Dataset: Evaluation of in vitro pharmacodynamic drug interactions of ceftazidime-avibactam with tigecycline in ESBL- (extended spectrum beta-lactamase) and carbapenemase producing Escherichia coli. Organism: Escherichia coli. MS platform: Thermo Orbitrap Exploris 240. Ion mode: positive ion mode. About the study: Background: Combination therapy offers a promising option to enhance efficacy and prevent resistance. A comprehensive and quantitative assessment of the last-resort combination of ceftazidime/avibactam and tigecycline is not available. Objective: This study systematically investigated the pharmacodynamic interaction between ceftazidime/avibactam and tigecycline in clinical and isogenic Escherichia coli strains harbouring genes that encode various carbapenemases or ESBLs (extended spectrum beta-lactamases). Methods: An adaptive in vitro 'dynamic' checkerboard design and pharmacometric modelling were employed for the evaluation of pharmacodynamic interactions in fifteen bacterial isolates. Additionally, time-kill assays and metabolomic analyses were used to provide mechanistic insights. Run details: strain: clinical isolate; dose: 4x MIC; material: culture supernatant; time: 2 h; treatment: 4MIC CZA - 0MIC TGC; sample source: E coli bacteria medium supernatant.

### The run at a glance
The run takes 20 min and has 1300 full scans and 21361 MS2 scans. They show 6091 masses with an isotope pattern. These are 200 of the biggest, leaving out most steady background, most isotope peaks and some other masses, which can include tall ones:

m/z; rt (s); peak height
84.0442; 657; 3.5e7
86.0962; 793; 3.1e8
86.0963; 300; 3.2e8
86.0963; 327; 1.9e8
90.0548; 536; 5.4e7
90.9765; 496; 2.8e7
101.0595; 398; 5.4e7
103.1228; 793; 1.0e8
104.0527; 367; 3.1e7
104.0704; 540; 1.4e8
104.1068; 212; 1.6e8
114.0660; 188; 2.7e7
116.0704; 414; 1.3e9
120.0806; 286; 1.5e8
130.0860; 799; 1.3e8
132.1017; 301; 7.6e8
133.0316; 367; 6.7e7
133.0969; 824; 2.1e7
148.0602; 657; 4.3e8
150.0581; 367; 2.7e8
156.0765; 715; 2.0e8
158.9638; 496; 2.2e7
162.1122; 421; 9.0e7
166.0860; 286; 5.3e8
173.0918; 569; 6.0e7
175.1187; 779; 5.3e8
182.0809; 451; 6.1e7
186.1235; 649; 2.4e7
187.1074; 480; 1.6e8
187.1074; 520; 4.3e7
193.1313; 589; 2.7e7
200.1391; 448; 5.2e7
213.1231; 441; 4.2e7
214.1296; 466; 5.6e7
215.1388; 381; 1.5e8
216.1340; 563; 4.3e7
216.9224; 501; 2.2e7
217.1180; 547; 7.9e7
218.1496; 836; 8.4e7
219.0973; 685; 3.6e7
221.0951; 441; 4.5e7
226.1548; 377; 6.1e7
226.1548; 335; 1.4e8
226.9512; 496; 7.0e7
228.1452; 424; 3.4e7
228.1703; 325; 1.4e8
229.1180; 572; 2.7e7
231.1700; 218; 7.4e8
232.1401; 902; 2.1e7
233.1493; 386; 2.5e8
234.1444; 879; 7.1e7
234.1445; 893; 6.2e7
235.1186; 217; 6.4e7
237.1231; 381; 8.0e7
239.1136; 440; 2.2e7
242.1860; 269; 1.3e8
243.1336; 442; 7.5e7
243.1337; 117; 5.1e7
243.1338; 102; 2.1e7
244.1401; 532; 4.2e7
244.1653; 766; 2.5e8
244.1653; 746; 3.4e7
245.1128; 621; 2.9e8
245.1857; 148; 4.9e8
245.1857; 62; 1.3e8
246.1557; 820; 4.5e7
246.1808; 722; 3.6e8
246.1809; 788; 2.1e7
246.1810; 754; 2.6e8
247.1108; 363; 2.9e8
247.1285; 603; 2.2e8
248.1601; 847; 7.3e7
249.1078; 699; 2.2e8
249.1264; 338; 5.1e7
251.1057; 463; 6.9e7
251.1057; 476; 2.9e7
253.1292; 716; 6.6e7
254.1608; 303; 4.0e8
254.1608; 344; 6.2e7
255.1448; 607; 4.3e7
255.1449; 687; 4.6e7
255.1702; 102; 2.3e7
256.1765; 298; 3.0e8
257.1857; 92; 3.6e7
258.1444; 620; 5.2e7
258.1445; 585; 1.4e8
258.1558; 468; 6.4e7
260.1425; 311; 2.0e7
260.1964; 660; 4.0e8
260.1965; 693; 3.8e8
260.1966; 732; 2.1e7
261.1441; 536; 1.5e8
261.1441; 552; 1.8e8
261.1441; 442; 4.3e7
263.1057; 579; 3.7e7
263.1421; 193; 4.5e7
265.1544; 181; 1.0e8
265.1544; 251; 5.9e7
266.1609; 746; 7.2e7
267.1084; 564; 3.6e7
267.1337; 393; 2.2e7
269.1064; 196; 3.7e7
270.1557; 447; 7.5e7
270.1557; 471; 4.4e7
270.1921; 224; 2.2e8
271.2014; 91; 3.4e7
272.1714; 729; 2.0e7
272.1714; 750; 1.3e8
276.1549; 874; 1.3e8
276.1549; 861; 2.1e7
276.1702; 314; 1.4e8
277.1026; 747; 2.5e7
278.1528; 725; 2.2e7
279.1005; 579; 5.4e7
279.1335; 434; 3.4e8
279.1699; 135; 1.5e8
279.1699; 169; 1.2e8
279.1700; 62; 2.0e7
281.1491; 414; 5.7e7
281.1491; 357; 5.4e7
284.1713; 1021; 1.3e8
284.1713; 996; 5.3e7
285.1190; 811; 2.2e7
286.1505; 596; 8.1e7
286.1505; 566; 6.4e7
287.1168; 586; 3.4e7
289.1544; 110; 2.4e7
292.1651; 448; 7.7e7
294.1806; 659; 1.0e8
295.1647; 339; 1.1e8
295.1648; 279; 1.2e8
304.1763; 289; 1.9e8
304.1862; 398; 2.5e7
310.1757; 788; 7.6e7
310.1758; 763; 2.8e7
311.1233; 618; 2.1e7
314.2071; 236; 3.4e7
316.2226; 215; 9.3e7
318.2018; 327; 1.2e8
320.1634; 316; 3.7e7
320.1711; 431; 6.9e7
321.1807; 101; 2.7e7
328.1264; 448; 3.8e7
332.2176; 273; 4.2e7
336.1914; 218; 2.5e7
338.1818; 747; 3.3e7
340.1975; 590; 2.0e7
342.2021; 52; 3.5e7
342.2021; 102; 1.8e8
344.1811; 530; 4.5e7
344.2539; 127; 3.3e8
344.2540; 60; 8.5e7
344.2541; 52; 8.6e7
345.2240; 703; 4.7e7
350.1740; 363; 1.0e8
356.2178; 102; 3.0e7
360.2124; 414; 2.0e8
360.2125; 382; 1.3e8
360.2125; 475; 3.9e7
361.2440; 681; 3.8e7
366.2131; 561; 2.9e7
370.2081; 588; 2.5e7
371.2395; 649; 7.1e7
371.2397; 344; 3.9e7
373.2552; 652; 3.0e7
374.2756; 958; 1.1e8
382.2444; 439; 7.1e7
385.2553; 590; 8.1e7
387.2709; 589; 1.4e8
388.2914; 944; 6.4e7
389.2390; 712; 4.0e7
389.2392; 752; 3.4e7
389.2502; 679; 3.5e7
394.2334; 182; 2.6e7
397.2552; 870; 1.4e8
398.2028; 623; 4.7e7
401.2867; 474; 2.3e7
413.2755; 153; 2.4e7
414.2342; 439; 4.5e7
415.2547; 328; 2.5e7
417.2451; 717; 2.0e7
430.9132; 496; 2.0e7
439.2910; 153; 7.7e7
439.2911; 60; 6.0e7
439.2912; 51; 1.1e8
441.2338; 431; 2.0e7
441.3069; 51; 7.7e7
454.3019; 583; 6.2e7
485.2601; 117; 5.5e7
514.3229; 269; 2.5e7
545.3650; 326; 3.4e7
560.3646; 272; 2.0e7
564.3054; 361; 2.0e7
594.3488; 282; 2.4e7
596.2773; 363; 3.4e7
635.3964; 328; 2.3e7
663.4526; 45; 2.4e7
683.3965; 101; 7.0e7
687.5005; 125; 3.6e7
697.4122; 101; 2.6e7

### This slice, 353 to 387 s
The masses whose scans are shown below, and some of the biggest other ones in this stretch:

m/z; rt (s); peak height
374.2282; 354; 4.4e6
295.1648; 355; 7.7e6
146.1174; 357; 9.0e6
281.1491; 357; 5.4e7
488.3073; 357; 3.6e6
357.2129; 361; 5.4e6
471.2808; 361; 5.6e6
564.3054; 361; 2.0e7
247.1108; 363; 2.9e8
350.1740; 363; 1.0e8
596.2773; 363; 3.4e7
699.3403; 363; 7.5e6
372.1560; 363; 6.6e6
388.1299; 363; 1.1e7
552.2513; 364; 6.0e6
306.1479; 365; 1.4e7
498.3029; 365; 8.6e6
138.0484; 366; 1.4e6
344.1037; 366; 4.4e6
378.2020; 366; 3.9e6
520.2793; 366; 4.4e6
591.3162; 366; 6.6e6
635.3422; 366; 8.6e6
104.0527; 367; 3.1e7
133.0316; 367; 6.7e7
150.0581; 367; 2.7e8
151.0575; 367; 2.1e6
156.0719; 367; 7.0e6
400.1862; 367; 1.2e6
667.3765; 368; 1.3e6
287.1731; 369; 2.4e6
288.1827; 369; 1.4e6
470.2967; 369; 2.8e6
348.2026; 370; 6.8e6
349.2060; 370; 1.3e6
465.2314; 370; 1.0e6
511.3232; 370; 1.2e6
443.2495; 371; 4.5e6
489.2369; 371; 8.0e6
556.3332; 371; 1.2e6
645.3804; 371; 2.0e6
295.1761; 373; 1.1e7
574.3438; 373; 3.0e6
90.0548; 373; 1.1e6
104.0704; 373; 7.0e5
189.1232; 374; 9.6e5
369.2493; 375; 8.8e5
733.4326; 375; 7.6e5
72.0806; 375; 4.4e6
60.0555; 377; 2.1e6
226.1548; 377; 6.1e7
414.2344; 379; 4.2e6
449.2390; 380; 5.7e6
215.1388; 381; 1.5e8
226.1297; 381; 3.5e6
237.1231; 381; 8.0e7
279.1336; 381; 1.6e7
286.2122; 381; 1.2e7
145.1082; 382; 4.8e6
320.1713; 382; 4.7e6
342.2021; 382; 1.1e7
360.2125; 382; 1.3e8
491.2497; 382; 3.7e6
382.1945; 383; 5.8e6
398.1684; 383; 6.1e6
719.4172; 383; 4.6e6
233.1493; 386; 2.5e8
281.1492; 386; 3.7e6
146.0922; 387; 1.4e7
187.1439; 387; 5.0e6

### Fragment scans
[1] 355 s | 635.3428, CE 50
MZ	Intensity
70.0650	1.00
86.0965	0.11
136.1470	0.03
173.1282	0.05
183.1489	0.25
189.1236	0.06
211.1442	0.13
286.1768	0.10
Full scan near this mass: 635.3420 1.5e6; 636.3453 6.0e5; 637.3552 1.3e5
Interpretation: Small ions: 86.0965 C5H12N+, 70.0650 C4H8N+. Possible markers: 70.0650 (proline immonium). Ranked ion formulas (unconfirmed): C35H47N4O7+, score 0.22.

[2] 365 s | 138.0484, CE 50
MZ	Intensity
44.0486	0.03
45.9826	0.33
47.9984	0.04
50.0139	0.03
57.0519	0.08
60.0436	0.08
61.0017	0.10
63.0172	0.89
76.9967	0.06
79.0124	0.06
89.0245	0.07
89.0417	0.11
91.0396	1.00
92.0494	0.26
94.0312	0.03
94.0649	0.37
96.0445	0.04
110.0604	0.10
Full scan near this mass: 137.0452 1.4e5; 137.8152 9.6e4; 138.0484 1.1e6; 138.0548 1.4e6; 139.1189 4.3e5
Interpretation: Mass differences fit C2H5NO2 to 63.0172. The spectrum may be mixed.

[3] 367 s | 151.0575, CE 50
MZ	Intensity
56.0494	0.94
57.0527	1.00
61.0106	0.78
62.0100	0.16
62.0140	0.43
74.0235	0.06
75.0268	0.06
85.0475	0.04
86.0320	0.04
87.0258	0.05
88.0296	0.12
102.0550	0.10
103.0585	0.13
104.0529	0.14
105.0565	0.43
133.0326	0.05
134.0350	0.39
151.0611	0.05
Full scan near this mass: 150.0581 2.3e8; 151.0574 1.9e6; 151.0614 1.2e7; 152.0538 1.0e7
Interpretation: Small ions: 74.0235 C2H4NO2+, 56.0494 C3H6N+. The spectrum may be mixed.

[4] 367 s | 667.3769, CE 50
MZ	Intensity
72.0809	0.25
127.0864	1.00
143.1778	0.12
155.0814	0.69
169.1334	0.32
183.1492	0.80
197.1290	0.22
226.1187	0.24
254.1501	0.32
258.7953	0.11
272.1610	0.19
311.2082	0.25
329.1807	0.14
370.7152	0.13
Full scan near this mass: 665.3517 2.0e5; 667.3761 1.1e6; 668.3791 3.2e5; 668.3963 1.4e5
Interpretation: Likely formula C30H50N8O9 ([M+H]+, ion C30H51N8O9+). Likely class: Polypeptides.
Assigned peaks:
- m/z 72.0809 C4H10N+
- m/z 127.0864 C6H11N2O+
- m/z 155.0814 C7H11N2O2+
- m/z 169.1334 C9H17N2O+
- m/z 183.1492 C10H19N2O+
- m/z 197.1290 C10H17N2O2+
- m/z 226.1187 C10H16N3O3+
- m/z 254.1501 C12H20N3O3+
- m/z 311.2082 C15H27N4O3+

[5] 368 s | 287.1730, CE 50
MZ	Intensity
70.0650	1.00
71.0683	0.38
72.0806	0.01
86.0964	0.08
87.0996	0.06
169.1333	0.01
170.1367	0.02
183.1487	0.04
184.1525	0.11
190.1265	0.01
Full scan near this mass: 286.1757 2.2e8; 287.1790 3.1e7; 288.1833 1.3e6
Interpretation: Small ions: 86.0964 C5H12N+, 70.0650 C4H8N+. Possible markers: 70.0650 (proline immonium). The spectrum may be mixed.

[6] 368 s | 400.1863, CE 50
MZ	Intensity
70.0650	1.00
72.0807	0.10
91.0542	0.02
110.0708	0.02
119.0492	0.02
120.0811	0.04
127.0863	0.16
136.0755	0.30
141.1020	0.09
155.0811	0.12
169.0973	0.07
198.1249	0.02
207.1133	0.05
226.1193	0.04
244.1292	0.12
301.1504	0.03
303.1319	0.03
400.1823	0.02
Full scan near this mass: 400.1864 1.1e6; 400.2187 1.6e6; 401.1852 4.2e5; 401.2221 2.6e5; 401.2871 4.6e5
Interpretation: Small ions: 169.0973 C8H13N2O2+, 155.0811 C7H11N2O2+, 141.1020 C7H13N2O+, 136.0755 C8H10NO+, 127.0863 C6H11N2O+, 72.0807 C4H10N+, 70.0650 C4H8N+. Possible markers: 136.0755 (tyrosine immonium), 70.0650 (proline immonium). The spectrum may be mixed.

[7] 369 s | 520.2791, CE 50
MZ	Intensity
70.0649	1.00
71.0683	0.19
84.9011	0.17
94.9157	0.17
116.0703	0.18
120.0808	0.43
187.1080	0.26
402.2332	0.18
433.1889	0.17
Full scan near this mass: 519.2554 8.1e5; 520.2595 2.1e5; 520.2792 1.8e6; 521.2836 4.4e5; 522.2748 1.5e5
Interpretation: Small ions: 120.0808 C8H10N+, 116.0703 C5H10NO2+, 70.0649 C4H8N+. Possible markers: 120.0808 (phenylalanine immonium), 70.0649 (proline immonium).

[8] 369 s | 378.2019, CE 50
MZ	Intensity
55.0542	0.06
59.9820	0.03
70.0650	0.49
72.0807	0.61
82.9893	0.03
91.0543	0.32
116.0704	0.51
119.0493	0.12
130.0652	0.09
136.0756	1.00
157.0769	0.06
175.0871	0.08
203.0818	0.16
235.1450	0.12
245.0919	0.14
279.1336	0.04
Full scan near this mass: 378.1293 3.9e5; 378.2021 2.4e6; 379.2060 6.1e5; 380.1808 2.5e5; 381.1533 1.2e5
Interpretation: Tentatively Val-Tyr-Pro, CC(C)C(N)C(=O)NC(Cc1ccc(O)cc1)C(=O)N1CCCC1C(=O)O or a related isomer (C19H27N3O5, [M+H]+). Likely class: Carboxylic acids and derivatives.
Assigned peaks:
- m/z 55.0542 C4H7+
- m/z 70.0650 C4H8N+
- m/z 72.0807 C4H10N+
- m/z 91.0543 C7H7+
- m/z 116.0704 C5H10NO2+
- m/z 119.0493 C8H7O+
- m/z 130.0652 C9H8N+
- m/z 136.0756 C8H10NO+
- m/z 175.0871 C10H11N2O+
- m/z 203.0818 C11H11N2O2+ (C8H17NO3 lost)
- m/z 245.0919 C13H13N2O3+ (C6H15NO2 lost)

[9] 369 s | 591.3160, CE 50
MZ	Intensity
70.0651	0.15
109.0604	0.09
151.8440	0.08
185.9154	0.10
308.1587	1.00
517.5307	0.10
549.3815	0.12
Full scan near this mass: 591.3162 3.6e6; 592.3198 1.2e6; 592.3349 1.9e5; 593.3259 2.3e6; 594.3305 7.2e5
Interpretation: Ion formula probably C29H49N2NaO7P+.
Assigned peaks:
- m/z 70.0651 C4H8N+
- m/z 109.0604 C2H9N2O3+
- m/z 308.1587 C11H28NNaO5P+

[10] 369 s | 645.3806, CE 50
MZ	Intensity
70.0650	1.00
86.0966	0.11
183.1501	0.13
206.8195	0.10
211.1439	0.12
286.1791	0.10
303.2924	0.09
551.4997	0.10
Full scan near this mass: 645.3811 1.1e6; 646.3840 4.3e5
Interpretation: Small ions: 86.0966 C5H12N+, 70.0650 C4H8N+. Possible markers: 70.0650 (proline immonium). Ranked ion formulas (unconfirmed): C39H54N2O4P+, score 0.25.

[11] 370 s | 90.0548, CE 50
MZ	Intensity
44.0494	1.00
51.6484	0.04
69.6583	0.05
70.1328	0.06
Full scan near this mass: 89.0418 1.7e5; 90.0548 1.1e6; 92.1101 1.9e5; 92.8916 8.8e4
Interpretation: Likely formula C3H7NO2 ([M+H]+, ion C3H8NO2+). This scan alone may not settle the call.
Assigned peaks:
- m/z 44.0494 C2H6N+ (CH2O2 lost)
Chance of each structure for C3H7NO2 [M+H]+:
- Sarcosine, CNCC(=O)O, p=33%
- other, p=67%

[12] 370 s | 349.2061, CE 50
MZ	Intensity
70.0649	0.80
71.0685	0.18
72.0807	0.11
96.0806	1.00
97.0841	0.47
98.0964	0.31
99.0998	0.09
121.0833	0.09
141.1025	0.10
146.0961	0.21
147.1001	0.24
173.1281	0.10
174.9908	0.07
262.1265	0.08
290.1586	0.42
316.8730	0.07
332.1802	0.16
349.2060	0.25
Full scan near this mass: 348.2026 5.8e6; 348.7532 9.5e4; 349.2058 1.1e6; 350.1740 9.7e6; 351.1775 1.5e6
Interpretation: Ion formula C17H26N5O3+; adduct and structure open. What was isolated is the M+1 isotope of that ion.

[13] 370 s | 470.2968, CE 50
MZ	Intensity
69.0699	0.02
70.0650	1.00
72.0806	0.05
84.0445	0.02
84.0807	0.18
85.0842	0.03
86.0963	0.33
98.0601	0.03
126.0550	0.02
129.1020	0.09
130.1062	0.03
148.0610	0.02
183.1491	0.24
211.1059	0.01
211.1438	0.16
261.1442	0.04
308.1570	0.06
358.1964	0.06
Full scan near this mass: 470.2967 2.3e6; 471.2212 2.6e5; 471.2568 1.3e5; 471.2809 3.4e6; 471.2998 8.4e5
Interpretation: Ion formula probably C22H40N5O6+.
Assigned peaks:
- m/z 70.0650 C4H8N+
- m/z 72.0806 C4H10N+
- m/z 84.0807 C5H10N+
- m/z 86.0963 C5H12N+
- m/z 129.1020 C6H13N2O+
- m/z 183.1491 C10H19N2O+
- m/z 211.1438 C11H19N2O2+
- m/z 261.1442 C11H21N2O5+
- m/z 308.1570 C10H22N5O6+ (C12H18 lost)
- m/z 358.1964 C16H28N3O6+ (C6H12N2 lost)

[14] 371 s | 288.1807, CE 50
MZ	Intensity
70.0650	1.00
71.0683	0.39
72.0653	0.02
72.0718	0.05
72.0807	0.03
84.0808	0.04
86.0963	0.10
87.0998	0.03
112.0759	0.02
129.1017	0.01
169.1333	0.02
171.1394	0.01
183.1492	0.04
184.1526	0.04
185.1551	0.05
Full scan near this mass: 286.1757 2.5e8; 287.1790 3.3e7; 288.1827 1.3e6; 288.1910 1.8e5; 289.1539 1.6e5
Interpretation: Ion formula probably C14H26NO5+. The call may need more than this one scan.

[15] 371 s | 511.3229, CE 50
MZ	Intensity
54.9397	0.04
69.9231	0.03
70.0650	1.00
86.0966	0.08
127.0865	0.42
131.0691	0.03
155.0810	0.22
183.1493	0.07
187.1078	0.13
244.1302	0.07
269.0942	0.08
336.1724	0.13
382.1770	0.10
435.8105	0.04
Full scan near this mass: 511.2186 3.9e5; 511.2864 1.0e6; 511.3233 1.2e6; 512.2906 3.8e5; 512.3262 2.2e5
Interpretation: Ion formula probably C24H43N6O6+. This ion alone may not settle the call. The spectrum may be mixed.
Assigned peaks:
- m/z 70.0650 C4H8N+
- m/z 86.0966 C5H12N+
- m/z 127.0865 C6H11N2O+
- m/z 155.0810 C7H11N2O2+
- m/z 183.1493 C10H19N2O+
- m/z 187.1078 C8H15N2O3+

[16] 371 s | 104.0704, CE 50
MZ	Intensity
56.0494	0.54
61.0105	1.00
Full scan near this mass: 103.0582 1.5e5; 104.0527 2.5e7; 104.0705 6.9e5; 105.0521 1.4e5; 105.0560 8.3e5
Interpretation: Likely formula C4H9NO2 ([M+H]+, ion C4H10NO2+). Much of the strong signal is not assigned to this ion. The spectrum may be mixed.

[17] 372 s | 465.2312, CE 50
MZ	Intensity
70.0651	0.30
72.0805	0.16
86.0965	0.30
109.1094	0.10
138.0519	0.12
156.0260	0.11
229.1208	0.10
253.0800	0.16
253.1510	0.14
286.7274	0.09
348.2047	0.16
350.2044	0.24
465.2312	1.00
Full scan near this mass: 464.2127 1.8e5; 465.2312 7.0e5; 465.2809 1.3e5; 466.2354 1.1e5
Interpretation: Ion formula probably C20H34N4NaO7+. This ion alone may not settle the call.
Assigned peaks:
- m/z 70.0651 C4H8N+
- m/z 72.0805 C4H10N+
- m/z 86.0965 C5H12N+
- m/z 138.0519 C5H9NNaO2+
- m/z 156.0260 C4H7NNaO4+
- m/z 229.1208 C13H15N3O+•
- m/z 253.0800 C9H14N2NaO5+
- m/z 348.2047 C19H28N2O4+•
- m/z 350.2044 C16H29N3NaO4+ (C4H5NO3 lost)
- m/z 465.2312 C20H34N4NaO7+ (precursor)

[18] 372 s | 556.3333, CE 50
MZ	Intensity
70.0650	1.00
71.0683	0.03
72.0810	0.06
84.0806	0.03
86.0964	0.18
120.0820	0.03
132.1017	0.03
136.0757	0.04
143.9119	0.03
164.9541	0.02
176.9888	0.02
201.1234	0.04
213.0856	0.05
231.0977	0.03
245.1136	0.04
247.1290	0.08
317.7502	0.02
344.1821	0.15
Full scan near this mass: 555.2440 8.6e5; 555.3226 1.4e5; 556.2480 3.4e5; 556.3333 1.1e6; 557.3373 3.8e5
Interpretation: Likely formula C26H45N5O8 ([M+H]+, ion C26H46N5O8+).
Assigned peaks:
- m/z 70.0650 C4H8N+
- m/z 72.0810 C4H10N+
- m/z 86.0964 C5H12N+
- m/z 247.1290 C10H19N2O5+
- m/z 344.1821 C15H26N3O6+

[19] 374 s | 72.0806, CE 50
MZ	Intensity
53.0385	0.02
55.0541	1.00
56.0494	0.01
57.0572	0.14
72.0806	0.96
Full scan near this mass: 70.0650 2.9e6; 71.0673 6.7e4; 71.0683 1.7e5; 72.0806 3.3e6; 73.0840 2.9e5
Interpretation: Ion formula C4H10N+; adduct and structure open.
Assigned peaks:
- m/z 55.0541 C4H7+ (NH3 lost)
- m/z 72.0806 C4H10N+ (precursor)

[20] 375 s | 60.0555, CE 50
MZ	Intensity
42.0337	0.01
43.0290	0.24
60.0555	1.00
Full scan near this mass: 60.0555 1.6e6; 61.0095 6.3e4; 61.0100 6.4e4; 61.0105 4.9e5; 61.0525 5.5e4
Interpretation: Ion formula CH6N3+; adduct and structure open. Likely class: Organonitrogen compounds. Possibly formed in the source.

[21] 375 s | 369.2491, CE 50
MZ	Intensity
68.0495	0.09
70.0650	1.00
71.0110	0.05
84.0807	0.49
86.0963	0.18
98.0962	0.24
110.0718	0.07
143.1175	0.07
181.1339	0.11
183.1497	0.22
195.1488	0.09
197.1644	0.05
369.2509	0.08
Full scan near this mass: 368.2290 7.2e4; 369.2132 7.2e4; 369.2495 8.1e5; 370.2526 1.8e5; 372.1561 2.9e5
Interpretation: Ion formula probably C18H33N4O4+.
Assigned peaks:
- m/z 68.0495 C4H6N+
- m/z 70.0650 C4H8N+
- m/z 84.0807 C5H10N+
- m/z 86.0963 C5H12N+
- m/z 98.0962 C6H12N+
- m/z 110.0718 C5H8N3+
- m/z 143.1175 C7H15N2O+
- m/z 181.1339 C10H17N2O+ (C8H16N2O3 lost)
- m/z 183.1497 C10H19N2O+ (C8H14N2O3 lost)
- m/z 195.1488 C11H19N2O+ (C7H14N2O3 lost)
- m/z 197.1644 C11H21N2O+ (C7H12N2O3 lost)
- m/z 369.2509 C18H33N4O4+ (precursor)

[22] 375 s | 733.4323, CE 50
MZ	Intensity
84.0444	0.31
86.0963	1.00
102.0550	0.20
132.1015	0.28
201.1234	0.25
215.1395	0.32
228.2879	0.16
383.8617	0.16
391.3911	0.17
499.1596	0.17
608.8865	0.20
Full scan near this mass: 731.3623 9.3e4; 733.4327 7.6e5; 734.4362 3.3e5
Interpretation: Small ions: 132.1015 C6H14NO2+, 102.0550 C4H8NO2+, 86.0963 C5H12N+, 84.0444 C4H6NO+. Possible markers: 86.0963 (leucine or isoleucine immonium), 84.0444 (glutamate or glutamine fragment).

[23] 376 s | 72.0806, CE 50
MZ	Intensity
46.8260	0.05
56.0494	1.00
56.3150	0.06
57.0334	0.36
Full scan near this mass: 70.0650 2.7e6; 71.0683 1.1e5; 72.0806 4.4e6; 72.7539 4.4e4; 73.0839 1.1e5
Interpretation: Likely formula C4H9N ([M+H]+, ion C4H10N+).
Assigned peaks:
- m/z 56.0494 C3H6N+ (CH4 lost)

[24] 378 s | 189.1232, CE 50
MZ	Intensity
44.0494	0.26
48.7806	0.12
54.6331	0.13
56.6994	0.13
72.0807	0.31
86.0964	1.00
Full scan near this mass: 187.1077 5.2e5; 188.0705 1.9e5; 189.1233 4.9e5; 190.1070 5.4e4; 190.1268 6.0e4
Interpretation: Ion formula C8H17N2O3+; adduct and structure open. Likely class: Carboxylic acids and derivatives.
Assigned peaks:
- m/z 44.0494 C2H6N+ (C6H11NO3 lost)
- m/z 72.0807 C4H10N+ (C4H7NO3 lost)
- m/z 86.0964 C5H12N+ (C3H5NO3 lost)

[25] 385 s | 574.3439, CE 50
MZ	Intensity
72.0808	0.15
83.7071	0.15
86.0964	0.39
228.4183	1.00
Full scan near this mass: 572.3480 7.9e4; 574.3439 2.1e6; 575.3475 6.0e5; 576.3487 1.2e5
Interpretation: Ion formula C26H48N5O9+; adduct and structure open. This scan alone may not settle the call. Much of the strong signal is not assigned to this ion.

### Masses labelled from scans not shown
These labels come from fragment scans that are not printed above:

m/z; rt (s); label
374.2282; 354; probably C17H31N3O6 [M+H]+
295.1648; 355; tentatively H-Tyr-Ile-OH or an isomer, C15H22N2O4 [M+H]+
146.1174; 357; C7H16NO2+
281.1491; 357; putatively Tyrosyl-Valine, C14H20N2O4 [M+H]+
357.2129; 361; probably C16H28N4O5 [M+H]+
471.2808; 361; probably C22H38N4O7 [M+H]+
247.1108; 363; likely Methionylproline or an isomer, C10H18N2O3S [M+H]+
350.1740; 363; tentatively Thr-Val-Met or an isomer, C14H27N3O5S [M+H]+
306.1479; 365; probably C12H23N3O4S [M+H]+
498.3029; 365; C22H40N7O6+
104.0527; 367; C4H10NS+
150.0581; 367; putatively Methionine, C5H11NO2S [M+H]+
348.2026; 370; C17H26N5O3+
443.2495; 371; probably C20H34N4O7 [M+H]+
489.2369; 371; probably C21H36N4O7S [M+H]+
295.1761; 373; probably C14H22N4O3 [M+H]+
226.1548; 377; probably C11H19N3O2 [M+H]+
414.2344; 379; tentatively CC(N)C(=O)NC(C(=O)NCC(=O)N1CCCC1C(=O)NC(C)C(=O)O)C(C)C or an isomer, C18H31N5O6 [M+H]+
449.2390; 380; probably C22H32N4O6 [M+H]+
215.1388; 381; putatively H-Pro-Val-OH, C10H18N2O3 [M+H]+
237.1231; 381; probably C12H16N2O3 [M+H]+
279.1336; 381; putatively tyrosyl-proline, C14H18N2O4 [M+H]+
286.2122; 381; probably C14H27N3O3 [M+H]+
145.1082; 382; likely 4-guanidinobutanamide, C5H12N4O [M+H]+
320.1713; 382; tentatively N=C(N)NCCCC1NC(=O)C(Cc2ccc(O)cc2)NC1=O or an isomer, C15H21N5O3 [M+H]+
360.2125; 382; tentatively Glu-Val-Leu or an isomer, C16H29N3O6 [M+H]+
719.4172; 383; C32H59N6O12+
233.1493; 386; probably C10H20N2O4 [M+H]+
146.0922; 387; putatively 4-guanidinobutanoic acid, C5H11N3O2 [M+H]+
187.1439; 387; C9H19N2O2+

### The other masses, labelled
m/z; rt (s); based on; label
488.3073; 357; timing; probably [M+NH4]+ of the molecule that gives 471.2808 (C22H38N4O7)
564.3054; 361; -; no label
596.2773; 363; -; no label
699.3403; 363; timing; probably [2M+H]+ of the molecule that gives 350.1740 (tentatively Thr-Val-Met or an isomer)
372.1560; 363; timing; probably [M+Na]+ of the molecule that gives 350.1740 (tentatively Thr-Val-Met or an isomer)
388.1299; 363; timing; probably [M+K]+ of the molecule that gives 350.1740 (tentatively Thr-Val-Met or an isomer)
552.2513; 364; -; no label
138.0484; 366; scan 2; no label
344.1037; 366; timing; probably [M+K]+ of the molecule that gives 306.1479 (C12H23N3O4S)
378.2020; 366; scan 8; tentatively Val-Tyr-Pro or an isomer, C19H27N3O5 [M+H]+
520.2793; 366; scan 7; no label
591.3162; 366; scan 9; tentatively C29H49N2NaO7P+
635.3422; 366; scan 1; no label
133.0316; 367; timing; probably [M+H-NH3]+ of the molecule that gives 150.0581 (putatively Methionine)
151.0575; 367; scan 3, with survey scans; probably an isotope peak of 150.0581
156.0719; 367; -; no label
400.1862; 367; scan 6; no label
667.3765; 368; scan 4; probably C30H50N8O9 [M+H]+
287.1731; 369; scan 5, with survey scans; probably an isotope peak of 286.1757
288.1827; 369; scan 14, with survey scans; probably an isotope peak of 286.1757, and not the ion that its scan alone suggests
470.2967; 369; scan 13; tentatively C22H40N5O6+
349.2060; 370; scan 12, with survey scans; probably an isotope peak of 348.2026
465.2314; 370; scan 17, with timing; probably [M+Na]+ of the molecule that gives 443.2495 (C20H34N4O7)
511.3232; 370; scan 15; tentatively C24H43N6O6+ (the spectrum may be mixed)
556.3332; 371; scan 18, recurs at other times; probably C26H45N5O8 [M+H]+ (perhaps background, or a peak's tail)
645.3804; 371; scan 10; no label
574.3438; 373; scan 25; probably C26H48N5O9+ (the spectrum may be mixed)
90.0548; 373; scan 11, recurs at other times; probably C3H7NO2 [M+H]+ (perhaps background, or a peak's tail)
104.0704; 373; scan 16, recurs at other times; probably C4H9NO2 [M+H]+ (the spectrum may be mixed) (perhaps background, or a peak's tail)
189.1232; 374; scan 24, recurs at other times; C8H17N2O3+ (perhaps background, or a peak's tail)
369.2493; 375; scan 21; tentatively C18H33N4O4+
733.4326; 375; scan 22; no label
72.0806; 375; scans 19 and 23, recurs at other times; probably C4H9N [M+H]+ (perhaps background, or a peak's tail)
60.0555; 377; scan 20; CH6N3+
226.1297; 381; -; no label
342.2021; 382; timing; probably [M+H-H2O]+ of the molecule that gives 360.2125 (tentatively Glu-Val-Leu or an isomer)
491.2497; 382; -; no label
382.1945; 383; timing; probably [M+Na]+ of the molecule that gives 360.2125 (tentatively Glu-Val-Leu or an isomer)
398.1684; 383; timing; probably [M+K]+ of the molecule that gives 360.2125 (tentatively Glu-Val-Leu or an isomer)
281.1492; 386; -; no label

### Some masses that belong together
- At 361 s, 2 masses probably come from one molecule, C22H38N4O7: 471.2808 [M+H]+ and 488.3073 [M+NH4]+.
- At 363 s, 4 masses probably come from one molecule, tentatively Thr-Val-Met or an isomer (C14H27N3O5S): 350.1740 [M+H]+, 372.1560 [M+Na]+, 388.1299 [M+K]+ and 699.3403 [2M+H]+.
- At 365 s, 2 masses probably come from one molecule, C12H23N3O4S: 306.1479 [M+H]+ and 344.1037 [M+K]+.
- At 367 s, 2 masses probably come from one molecule, putatively Methionine (C5H11NO2S): 150.0581 [M+H]+ and 133.0316 [M+H-NH3]+.
- At 371 s, 2 masses probably come from one molecule, C20H34N4O7: 443.2495 [M+H]+ and 465.2314 [M+Na]+.
- At 382 s, 4 masses probably come from one molecule, tentatively Glu-Val-Leu or an isomer (C16H29N3O6): 360.2125 [M+H]+, 382.1945 [M+Na]+, 398.1684 [M+K]+ and 342.2021 [M+H-H2O]+.